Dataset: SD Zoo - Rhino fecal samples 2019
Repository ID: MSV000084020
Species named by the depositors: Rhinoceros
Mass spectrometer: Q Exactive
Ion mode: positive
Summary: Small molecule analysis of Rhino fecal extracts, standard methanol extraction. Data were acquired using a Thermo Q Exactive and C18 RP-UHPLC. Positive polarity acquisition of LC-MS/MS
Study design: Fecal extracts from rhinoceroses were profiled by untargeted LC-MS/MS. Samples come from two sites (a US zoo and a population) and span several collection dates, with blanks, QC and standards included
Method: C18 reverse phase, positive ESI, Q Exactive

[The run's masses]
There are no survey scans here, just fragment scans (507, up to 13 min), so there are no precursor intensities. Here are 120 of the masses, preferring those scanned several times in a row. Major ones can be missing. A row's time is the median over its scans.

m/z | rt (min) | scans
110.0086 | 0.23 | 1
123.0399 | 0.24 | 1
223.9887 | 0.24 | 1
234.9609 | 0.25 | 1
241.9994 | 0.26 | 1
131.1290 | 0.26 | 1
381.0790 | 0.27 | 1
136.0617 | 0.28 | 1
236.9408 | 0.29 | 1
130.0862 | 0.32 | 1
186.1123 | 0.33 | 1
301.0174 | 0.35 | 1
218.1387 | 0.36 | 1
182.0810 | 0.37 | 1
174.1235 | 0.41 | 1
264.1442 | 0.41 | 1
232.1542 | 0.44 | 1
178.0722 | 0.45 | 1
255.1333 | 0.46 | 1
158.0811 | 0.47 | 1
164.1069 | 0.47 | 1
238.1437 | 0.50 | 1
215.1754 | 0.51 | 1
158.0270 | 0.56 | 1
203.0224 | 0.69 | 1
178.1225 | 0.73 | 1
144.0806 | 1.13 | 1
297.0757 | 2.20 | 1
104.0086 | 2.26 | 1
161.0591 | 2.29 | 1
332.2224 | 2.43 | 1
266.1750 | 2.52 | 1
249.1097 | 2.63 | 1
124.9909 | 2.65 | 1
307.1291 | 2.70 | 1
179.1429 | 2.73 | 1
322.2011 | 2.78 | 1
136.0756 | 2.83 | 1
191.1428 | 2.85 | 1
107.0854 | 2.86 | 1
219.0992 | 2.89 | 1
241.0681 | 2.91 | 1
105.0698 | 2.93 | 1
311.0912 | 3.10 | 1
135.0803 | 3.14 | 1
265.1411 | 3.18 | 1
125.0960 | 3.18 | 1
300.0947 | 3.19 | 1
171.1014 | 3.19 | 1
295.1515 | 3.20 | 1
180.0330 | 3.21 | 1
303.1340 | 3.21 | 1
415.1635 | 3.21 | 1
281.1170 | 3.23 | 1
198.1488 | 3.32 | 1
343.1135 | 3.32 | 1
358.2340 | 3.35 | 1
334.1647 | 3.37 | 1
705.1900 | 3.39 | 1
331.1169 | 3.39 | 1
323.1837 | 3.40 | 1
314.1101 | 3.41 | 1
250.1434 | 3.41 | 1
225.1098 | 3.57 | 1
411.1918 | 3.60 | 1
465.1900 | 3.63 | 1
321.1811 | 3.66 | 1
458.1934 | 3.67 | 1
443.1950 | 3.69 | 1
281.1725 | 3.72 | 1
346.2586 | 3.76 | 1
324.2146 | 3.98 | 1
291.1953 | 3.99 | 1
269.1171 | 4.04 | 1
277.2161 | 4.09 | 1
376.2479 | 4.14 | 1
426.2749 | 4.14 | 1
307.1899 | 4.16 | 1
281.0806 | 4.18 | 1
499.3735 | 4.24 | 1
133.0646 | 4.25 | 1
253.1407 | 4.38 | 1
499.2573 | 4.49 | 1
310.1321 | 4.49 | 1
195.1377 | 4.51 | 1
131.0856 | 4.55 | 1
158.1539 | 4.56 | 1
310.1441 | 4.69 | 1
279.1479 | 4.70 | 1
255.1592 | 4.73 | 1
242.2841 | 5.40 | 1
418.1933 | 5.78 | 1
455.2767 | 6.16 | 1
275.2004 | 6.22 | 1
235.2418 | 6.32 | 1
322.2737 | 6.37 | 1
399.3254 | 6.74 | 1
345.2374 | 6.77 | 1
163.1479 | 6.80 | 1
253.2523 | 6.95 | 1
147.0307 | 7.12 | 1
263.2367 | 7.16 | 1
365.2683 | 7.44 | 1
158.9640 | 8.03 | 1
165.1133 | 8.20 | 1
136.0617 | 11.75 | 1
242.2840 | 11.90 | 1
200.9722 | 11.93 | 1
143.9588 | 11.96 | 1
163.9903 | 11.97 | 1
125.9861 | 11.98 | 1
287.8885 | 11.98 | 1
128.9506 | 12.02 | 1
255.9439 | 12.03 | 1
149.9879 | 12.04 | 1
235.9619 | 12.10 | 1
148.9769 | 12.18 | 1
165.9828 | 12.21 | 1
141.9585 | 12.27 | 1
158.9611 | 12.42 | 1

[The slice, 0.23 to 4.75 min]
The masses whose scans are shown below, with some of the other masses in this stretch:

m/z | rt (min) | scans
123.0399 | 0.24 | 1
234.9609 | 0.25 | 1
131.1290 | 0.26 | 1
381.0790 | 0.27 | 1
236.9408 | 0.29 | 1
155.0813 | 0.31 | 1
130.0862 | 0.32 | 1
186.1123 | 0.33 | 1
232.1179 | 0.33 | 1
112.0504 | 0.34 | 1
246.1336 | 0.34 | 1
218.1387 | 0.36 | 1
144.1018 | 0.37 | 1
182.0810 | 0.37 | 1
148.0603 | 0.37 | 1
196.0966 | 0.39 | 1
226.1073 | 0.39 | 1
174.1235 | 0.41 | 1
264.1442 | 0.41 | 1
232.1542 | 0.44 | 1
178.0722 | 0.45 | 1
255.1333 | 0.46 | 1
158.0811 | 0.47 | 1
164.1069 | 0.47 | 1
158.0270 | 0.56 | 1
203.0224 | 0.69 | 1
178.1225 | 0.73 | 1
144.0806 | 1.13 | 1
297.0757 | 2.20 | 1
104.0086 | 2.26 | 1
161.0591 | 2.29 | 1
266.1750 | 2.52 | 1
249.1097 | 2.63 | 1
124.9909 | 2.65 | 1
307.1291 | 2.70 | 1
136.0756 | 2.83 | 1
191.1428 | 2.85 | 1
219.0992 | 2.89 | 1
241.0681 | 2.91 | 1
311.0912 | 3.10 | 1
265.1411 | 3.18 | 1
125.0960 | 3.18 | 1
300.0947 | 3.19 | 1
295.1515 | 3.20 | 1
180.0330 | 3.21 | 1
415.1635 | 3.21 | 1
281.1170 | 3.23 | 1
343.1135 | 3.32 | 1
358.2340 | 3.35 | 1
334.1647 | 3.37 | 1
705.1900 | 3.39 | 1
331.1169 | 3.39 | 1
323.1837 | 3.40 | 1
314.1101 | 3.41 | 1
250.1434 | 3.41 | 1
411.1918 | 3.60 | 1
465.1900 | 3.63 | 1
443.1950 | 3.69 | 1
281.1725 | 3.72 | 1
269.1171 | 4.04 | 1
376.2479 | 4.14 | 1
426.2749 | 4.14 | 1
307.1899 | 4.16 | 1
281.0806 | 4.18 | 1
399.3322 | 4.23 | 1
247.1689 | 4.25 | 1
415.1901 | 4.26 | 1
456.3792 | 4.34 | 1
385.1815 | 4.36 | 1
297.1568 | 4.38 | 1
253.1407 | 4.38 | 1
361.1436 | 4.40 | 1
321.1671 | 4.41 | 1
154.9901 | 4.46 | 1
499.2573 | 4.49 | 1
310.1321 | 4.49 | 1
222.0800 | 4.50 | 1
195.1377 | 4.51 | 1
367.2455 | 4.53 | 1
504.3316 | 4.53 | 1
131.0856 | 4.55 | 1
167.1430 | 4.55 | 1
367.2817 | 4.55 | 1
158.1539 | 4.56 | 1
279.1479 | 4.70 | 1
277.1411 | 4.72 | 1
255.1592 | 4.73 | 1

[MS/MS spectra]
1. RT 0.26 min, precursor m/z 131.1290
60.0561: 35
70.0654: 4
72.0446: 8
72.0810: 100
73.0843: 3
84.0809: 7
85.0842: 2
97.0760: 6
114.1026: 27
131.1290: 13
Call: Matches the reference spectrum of Agmatine. Formula C5H14N4, ion [M+H]+, structure N=C(N)NCCCCN.
Peak assignments:
- 72.0810 C4H10N+ (*CCCCN)
- 114.1026 C5H12N3+
- 131.1290 C5H15N4+ precursor

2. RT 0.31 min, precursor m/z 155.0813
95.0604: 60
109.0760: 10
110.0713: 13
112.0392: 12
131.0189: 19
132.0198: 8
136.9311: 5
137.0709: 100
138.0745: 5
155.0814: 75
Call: Likely formula C7H10N2O2 ([M+H]+, ion C7H11N2O2+).
Peak assignments:
- 95.0604 C5H7N2+
- 109.0760 C6H9N2+
- 112.0392 C5H6NO2+
- 137.0709 C7H9N2O+
- 155.0814 C7H11N2O2+ precursor
Candidates for C7H10N2O2 [M+H]+, with the chance of each:
- 3-(1-methylimidazol-4-yl)propanoic acid, Cn1cnc(CCC(=O)O)c1 (10%)
- not listed (90%)

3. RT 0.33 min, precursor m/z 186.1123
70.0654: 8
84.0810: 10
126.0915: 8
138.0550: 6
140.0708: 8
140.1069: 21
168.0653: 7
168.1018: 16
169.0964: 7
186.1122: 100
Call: Ion formula C9H16NO3+; adduct and structure open.
Peak assignments:
- 70.0654 C4H8N+
- 84.0810 C5H10N+
- 126.0915 C7H12NO+
- 138.0550 C7H8NO2+
- 140.0708 C7H10NO2+
- 140.1069 C8H14NO+
- 168.1018 C9H14NO2+
- 186.1122 C9H16NO3+ precursor

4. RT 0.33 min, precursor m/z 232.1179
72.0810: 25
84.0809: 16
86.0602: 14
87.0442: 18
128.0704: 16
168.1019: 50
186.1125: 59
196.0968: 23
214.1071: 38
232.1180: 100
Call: Ion formula C10H18NO5+; adduct and structure open. Likely class: Carboxylic acids and derivatives.
Peak assignments:
- 72.0810 C4H10N+
- 84.0809 C5H10N+
- 86.0602 C4H8NO+
- 87.0442 C4H7O2+
- 128.0704 C6H10NO2+
- 168.1019 C9H14NO2+
- 186.1125 C9H16NO3+
- 196.0968 C10H14NO3+
- 214.1071 C10H16NO4+
- 232.1180 C10H18NO5+ precursor
Candidates, with the chance of each:
- CC(C)C(NCC(=O)C(O)C(O)CO)C(=O)O as [M+H-H2O]+ (8%)
- CC(C)C(C(=O)O)N1CC(O)CC1C(=O)O as [M+H]+ (5%)
- not listed (87%)

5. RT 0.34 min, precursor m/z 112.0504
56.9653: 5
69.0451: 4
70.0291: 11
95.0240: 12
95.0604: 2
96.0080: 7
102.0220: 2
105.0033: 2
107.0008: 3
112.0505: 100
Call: Likely formula C4H5N3O ([M+H]+, ion C4H6N3O+). Likely class: Diazines.
Peak assignments:
- 69.0451 C3H5N2+
- 70.0291 C3H4NO+
- 95.0240 C4H3N2O+
- 112.0505 C4H6N3O+ precursor
Candidates for C4H5N3O [M+H]+, with the chance of each:
- Cytosine, N=c1ccnc(O)[nH]1 (37%)
- Isocytosine, Nc1nc(=O)cc[nH]1 (13%)
- 1,3-dihydro-1,3,5-triazepin-2-one, O=C1NC=CN=CN1 (5%)
- not listed (45%)

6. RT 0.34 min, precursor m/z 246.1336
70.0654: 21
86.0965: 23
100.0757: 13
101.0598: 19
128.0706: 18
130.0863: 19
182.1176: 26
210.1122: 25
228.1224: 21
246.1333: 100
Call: Ion formula C11H20NO5+; adduct and structure open. Likely class: Carboxylic acids and derivatives.
Peak assignments:
- 70.0654 C4H8N+
- 86.0965 C5H12N+
- 100.0757 C5H10NO+
- 101.0598 C5H9O2+
- 128.0706 C6H10NO2+
- 130.0863 C6H12NO2+
- 182.1176 C10H16NO2+
- 210.1122 C11H16NO3+
- 228.1224 C11H18NO4+
- 246.1333 C11H20NO5+ precursor

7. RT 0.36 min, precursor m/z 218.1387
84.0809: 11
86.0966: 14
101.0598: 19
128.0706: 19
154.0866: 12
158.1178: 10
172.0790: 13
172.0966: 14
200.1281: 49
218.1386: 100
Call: Ion formula C10H20NO4+; adduct and structure open.
Peak assignments:
- 84.0809 C5H10N+
- 86.0966 C5H12N+
- 101.0598 C5H9O2+
- 128.0706 C6H10NO2+
- 154.0866 C8H12NO2+
- 158.1178 C8H16NO2+
- 172.0966 C8H14NO3+
- 200.1281 C10H18NO3+
- 218.1386 C10H20NO4+ precursor

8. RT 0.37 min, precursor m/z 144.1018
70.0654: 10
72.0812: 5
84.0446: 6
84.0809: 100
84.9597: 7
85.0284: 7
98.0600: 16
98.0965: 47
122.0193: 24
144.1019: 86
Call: Ion formula C7H14NO2+; adduct and structure open.
Peak assignments:
- 70.0654 C4H8N+
- 72.0812 C4H10N+
- 84.0446 C4H6NO+
- 84.0809 C5H10N+
- 85.0284 C4H5O2+
- 98.0600 C5H8NO+
- 98.0965 C6H12N+
- 144.1019 C7H14NO2+ precursor

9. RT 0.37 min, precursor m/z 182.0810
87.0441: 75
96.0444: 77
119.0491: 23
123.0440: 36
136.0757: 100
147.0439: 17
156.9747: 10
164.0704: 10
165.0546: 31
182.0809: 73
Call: Ion formula C9H12NO3+; adduct and structure open. Likely class: Carboxylic acids and derivatives.
Peak assignments:
- 87.0441 C4H7O2+
- 96.0444 C5H6NO+
- 119.0491 C8H7O+
- 123.0440 C7H7O2+
- 136.0757 C8H10NO+
- 147.0439 C9H7O2+
- 164.0704 C9H10NO2+
- 165.0546 C9H9O3+
- 182.0809 C9H12NO3+ precursor

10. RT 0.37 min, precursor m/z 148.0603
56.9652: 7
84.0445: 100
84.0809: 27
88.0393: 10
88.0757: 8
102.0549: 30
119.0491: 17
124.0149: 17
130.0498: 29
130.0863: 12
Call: glutamic acid, NC(CCC(=O)O)C(=O)O; C5H9NO4, [M+H]+. No standard was run. Likely class: Carboxylic acids and derivatives.
Peak assignments:
- 84.0445 C4H6NO+
- 88.0393 C3H6NO2+
- 102.0549 C4H8NO2+
- 130.0498 C5H8NO3+
Candidates for C5H9NO4 [M+H]+, with the chance of each:
- glutamic acid, NC(CCC(=O)O)C(=O)O (95%)
- not listed (5%)

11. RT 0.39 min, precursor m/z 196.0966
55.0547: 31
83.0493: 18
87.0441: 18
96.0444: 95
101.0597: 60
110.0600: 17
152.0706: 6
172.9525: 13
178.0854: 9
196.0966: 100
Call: Ion formula C10H14NO3+; adduct and structure open.
Peak assignments:
- 55.0547 C4H7+
- 83.0493 C5H7O+
- 87.0441 C4H7O2+
- 96.0444 C5H6NO+
- 101.0597 C5H9O2+
- 110.0600 C6H8NO+
- 152.0706 C8H10NO2+
- 178.0854 C10H12NO2+
- 196.0966 C10H14NO3+ precursor
Candidates for C10H13NO3 [M+H]+, with the chance of each:
- 5-(4-oxo-1-pyridinyl)pentanoic acid, O=C(O)CCCCn1ccc(=O)cc1 (7%)
- O=C([O-])CCCC[n+]1cccc(O)c1 (in silico) (3%)
- not listed (90%)

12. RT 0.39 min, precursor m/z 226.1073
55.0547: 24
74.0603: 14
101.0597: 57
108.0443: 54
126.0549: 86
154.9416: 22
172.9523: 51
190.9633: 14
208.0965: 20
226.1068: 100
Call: Ion formula C11H16NO4+; adduct and structure open.
Peak assignments:
- 55.0547 C4H7+
- 74.0603 C3H8NO+
- 101.0597 C5H9O2+
- 108.0443 C6H6NO+
- 126.0549 C6H8NO2+
- 208.0965 C11H14NO3+
- 226.1068 C11H16NO4+ precursor
Candidates for C11H15NO4 [M+H]+, with the chance of each:
- 5-(3-hydroxy-2-methyl-4-oxo-1-pyridinyl)pentanoic acid, Cc1c(O)c(=O)ccn1CCCCC(=O)O (18%)
- not listed (82%)

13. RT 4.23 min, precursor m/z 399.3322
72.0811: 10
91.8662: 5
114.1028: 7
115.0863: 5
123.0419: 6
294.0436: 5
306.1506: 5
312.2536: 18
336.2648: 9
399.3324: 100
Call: Likely formula C21H42N4O3 ([M+H]+, ion C21H43N4O3+). This scan alone may not settle the call.
Peak assignments:
- 72.0811 C4H10N+
- 114.1028 C5H12N3+
- 115.0863 C5H11N2O+
- 123.0419 C5H5N3O+•
- 312.2536 C18H34NO3+
- 336.2648 C19H34N3O2+
- 399.3324 C21H43N4O3+ precursor

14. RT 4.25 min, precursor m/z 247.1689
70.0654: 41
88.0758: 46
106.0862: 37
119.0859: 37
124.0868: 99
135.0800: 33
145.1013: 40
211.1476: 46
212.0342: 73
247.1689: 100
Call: The ion at 124.0868 would be the monomer if this is a proton-bound dimer. Neutral losses: 2 H2O to 211.1476. Fragments with one fitting formula: 145.1013 C11H13+, 135.0800 C9H11O+, 119.0859 C9H11+, 70.0654 C4H8N+.

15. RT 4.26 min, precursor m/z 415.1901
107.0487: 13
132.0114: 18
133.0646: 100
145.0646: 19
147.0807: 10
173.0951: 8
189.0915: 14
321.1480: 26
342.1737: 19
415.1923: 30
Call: Ion formula probably C27H27O4+. This ion alone may not settle the call.
Peak assignments:
- 107.0487 C7H7O+
- 133.0646 C9H9O+
- 145.0646 C10H9O+
- 147.0807 C10H11O+
- 173.0951 C12H13O+
- 189.0915 C12H13O2+
- 321.1480 C21H21O3+
- 415.1923 C27H27O4+ precursor

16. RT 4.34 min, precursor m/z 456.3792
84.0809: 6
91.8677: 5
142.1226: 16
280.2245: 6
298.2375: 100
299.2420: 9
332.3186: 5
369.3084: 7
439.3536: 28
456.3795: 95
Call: Likely formula C25H49N3O4 ([M+H]+, ion C25H50N3O4+).
Peak assignments:
- 84.0809 C5H10N+
- 142.1226 C8H16NO+
- 298.2375 C17H32NO3+
- 439.3536 C25H47N2O4+
- 456.3795 C25H50N3O4+ precursor

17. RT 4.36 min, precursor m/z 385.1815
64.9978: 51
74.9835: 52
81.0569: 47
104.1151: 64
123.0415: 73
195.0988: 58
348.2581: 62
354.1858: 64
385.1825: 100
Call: Ion formula probably C17H30NaO8+. This scan alone may not settle the call.

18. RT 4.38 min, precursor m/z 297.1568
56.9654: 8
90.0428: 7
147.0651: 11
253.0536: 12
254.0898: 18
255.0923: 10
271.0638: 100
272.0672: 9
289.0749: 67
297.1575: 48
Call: Probably not a sample metabolite as such: magnesium adduct ion, MgC9H27N3O4S+.

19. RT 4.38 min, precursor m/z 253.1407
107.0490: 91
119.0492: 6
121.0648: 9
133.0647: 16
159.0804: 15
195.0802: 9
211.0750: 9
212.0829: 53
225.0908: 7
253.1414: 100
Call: [M+Na]+ of C12H22O4; probably Dodecanedioic acid, O=C(O)CCCCCCCCCCC(=O)O or a near isomer. Likely class: Fatty Acyls. This ion alone may not settle the call.
Peak assignments:
- 107.0490 C7H7O+
- 119.0492 C8H7O+
- 121.0648 C8H9O+
- 133.0647 C9H9O+
- 253.1414 C12H22NaO4+ precursor

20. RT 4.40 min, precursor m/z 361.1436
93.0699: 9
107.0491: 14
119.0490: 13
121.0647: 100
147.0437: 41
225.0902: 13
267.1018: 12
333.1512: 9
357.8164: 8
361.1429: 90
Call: Fragments with one fitting formula: 121.0647 C8H9O+, 107.0491 C7H7O+, 93.0699 C7H9+. Tentative formulas, best first: C23H21O4+ 0.46.

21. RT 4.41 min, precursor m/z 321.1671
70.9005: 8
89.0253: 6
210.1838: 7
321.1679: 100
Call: Ion formula probably C16H26NaO5+. This scan alone may not settle the call.

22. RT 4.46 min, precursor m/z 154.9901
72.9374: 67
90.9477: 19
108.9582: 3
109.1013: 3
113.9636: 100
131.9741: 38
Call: Reads as inorganic or metal-containing ion.

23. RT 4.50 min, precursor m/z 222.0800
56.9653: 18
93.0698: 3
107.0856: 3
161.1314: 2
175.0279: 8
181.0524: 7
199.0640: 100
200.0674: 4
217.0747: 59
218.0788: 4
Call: Probably not a sample metabolite as such: calcium adduct ion, CaC10H16NO2+.

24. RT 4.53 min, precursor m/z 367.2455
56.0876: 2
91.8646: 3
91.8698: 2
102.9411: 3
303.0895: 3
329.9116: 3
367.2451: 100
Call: Ion formula C19H36NaO5+; adduct and structure open. This scan alone may not settle the call.

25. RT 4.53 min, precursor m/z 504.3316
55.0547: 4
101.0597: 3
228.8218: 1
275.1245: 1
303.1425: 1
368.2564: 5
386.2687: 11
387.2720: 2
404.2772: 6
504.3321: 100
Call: Likely formula C29H45NO6 ([M+H]+, ion C29H46NO6+).
Peak assignments:
- 55.0547 C4H7+
- 101.0597 C5H9O2+
- 368.2564 C21H36O5+•
- 386.2687 C24H36NO3+
- 504.3321 C29H46NO6+ precursor

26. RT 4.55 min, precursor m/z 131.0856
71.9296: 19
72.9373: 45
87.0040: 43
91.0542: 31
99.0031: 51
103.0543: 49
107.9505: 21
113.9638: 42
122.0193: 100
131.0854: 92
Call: Ion formula probably C10H11+. Much of the strong signal is not assigned to this ion.

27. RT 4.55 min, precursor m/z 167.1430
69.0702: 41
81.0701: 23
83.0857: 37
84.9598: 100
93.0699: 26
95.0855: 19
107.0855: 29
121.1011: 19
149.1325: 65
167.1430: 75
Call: Ion formula C11H19O+; adduct and structure open.
Peak assignments:
- 69.0702 C5H9+
- 81.0701 C6H9+
- 83.0857 C6H11+
- 93.0699 C7H9+
- 95.0855 C7H11+
- 107.0855 C8H11+
- 121.1011 C9H13+
- 149.1325 C11H17+
- 167.1430 C11H19O+ precursor

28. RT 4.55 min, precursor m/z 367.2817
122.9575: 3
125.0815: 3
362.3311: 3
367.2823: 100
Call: Ion formula probably C20H40NaO4+. This scan alone may not settle the call.

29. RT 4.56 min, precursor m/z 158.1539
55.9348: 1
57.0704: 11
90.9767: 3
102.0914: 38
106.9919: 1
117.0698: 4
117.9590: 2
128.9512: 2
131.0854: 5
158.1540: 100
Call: Likely formula C9H19NO ([M+H]+, ion C9H20NO+). This scan alone may not settle the call.
Peak assignments:
- 57.0704 C4H9+
- 102.0914 C5H12NO+
- 158.1540 C9H20NO+ precursor
Candidates for C9H19NO [M+H]+, with the chance of each:
- 3-methyl-N-(2-methylpropyl)butanamide, CC(C)CNC(=O)CC(C)C (4%)
- N,N-dibutylformamide, CCCCN(C=O)CCCC (4%)
- N-(2-methylpropyl)pentanamide, CCCCC(=O)NCC(C)C (4%)
- not listed (88%)

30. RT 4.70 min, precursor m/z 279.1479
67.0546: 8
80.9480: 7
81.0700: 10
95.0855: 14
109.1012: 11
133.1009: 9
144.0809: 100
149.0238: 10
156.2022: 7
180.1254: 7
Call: Fragments with one fitting formula: 144.0809 C10H10N+, 133.1009 C10H13+, 109.1012 C8H13+, 95.0855 C7H11+, 81.0700 C6H9+, 67.0546 C5H7+.

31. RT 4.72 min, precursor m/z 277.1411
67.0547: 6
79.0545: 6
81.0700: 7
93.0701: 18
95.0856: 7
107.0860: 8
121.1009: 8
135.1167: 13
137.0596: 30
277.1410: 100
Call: Likely formula C14H22O4 ([M+Na]+, ion C14H22NaO4+). This ion alone may not settle the call.
Peak assignments:
- 67.0547 C5H7+
- 79.0545 C6H7+
- 81.0700 C6H9+
- 93.0701 C7H9+
- 95.0856 C7H11+
- 107.0860 C8H11+
- 121.1009 C9H13+
- 135.1167 C10H15+
- 137.0596 C8H9O2+
- 277.1410 C14H22NaO4+ precursor

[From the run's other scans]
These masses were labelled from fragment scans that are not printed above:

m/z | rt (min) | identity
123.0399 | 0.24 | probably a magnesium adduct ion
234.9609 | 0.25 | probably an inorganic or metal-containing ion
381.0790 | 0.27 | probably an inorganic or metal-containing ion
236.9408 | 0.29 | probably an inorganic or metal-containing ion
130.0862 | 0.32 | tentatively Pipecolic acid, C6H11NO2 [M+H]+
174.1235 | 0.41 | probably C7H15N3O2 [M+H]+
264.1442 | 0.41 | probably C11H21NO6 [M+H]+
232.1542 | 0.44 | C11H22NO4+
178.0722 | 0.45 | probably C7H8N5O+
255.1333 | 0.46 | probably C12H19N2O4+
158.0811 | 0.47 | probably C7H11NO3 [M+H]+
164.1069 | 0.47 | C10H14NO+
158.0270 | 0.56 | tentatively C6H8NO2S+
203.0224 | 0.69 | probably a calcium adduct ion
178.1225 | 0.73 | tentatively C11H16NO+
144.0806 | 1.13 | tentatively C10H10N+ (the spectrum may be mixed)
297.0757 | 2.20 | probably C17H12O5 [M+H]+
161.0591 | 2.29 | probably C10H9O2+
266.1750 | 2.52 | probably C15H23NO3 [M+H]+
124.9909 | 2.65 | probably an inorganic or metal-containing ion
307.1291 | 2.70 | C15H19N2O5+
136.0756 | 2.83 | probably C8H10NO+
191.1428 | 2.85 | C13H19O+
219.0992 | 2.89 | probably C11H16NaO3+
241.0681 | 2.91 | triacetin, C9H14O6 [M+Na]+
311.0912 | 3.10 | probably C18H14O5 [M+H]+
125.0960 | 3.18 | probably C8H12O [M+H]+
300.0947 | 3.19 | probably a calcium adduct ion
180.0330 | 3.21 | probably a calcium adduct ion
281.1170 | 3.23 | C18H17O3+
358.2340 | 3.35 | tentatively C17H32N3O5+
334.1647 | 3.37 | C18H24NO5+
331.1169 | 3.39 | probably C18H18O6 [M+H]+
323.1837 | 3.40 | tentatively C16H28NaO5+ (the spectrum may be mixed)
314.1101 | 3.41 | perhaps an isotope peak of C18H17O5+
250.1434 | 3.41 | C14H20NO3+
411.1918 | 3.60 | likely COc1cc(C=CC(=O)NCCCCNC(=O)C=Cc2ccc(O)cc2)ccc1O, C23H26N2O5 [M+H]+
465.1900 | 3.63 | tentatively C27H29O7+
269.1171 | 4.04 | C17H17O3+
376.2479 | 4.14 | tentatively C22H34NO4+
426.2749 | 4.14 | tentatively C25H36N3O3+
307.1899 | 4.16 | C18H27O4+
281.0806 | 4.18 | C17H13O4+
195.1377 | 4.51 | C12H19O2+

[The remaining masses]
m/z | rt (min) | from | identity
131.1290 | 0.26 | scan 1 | putatively Agmatine, C5H14N4 [M+H]+
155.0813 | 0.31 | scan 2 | probably C7H10N2O2 [M+H]+
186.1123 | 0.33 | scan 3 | C9H16NO3+
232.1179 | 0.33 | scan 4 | C10H18NO5+
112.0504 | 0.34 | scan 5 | probably C4H5N3O [M+H]+
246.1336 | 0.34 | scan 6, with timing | probably [M+H-H2O]+ of the molecule that gives 264.1442 (C11H21NO6)
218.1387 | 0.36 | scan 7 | C10H20NO4+
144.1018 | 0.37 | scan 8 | C7H14NO2+
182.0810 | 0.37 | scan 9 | C9H12NO3+
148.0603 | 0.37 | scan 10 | glutamic acid, C5H9NO4 [M+H]+
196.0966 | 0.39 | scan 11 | C10H14NO3+
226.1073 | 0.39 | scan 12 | C11H16NO4+
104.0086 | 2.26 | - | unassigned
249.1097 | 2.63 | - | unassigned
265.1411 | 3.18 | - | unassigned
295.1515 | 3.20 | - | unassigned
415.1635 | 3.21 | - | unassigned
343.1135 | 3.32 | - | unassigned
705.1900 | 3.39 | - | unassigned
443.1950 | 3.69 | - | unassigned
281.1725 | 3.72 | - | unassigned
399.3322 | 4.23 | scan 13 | probably C21H42N4O3 [M+H]+
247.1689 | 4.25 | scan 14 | unassigned
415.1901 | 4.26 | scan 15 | tentatively C27H27O4+
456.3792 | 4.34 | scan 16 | probably C25H49N3O4 [M+H]+
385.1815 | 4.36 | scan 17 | tentatively C17H30NaO8+
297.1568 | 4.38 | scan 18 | probably a magnesium adduct ion
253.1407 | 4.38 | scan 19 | likely Dodecanedioic acid or an isomer, C12H22O4 [M+Na]+
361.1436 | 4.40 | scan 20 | unassigned
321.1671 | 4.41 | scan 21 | tentatively C16H26NaO5+
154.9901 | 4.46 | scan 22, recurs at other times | probably an inorganic or metal-containing ion (perhaps background, or a peak's tail)
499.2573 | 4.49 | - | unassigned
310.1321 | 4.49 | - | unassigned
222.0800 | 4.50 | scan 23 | probably a calcium adduct ion
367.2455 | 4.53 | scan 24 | probably C19H36NaO5+
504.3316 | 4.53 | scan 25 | probably C29H45NO6 [M+H]+
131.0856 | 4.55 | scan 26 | tentatively C10H11+ (the spectrum may be mixed)
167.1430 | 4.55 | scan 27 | C11H19O+
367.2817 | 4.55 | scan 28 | tentatively C20H40NaO4+
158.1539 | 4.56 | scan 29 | probably C9H19NO [M+H]+
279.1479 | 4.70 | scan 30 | unassigned
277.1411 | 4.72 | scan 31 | probably C14H22O4 [M+Na]+
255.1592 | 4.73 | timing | probably [M+H]+ of the molecule that gives 277.1411 (C14H22O4)

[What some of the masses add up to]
- At 0.41 min, 2 masses probably come from one molecule, C11H21NO6: 264.1442 [M+H]+ and 246.1336 [M+H-H2O]+.
- At 4.72 min, 2 masses probably come from one molecule, C14H22O4: 277.1411 [M+Na]+ and 255.1592 [M+H]+.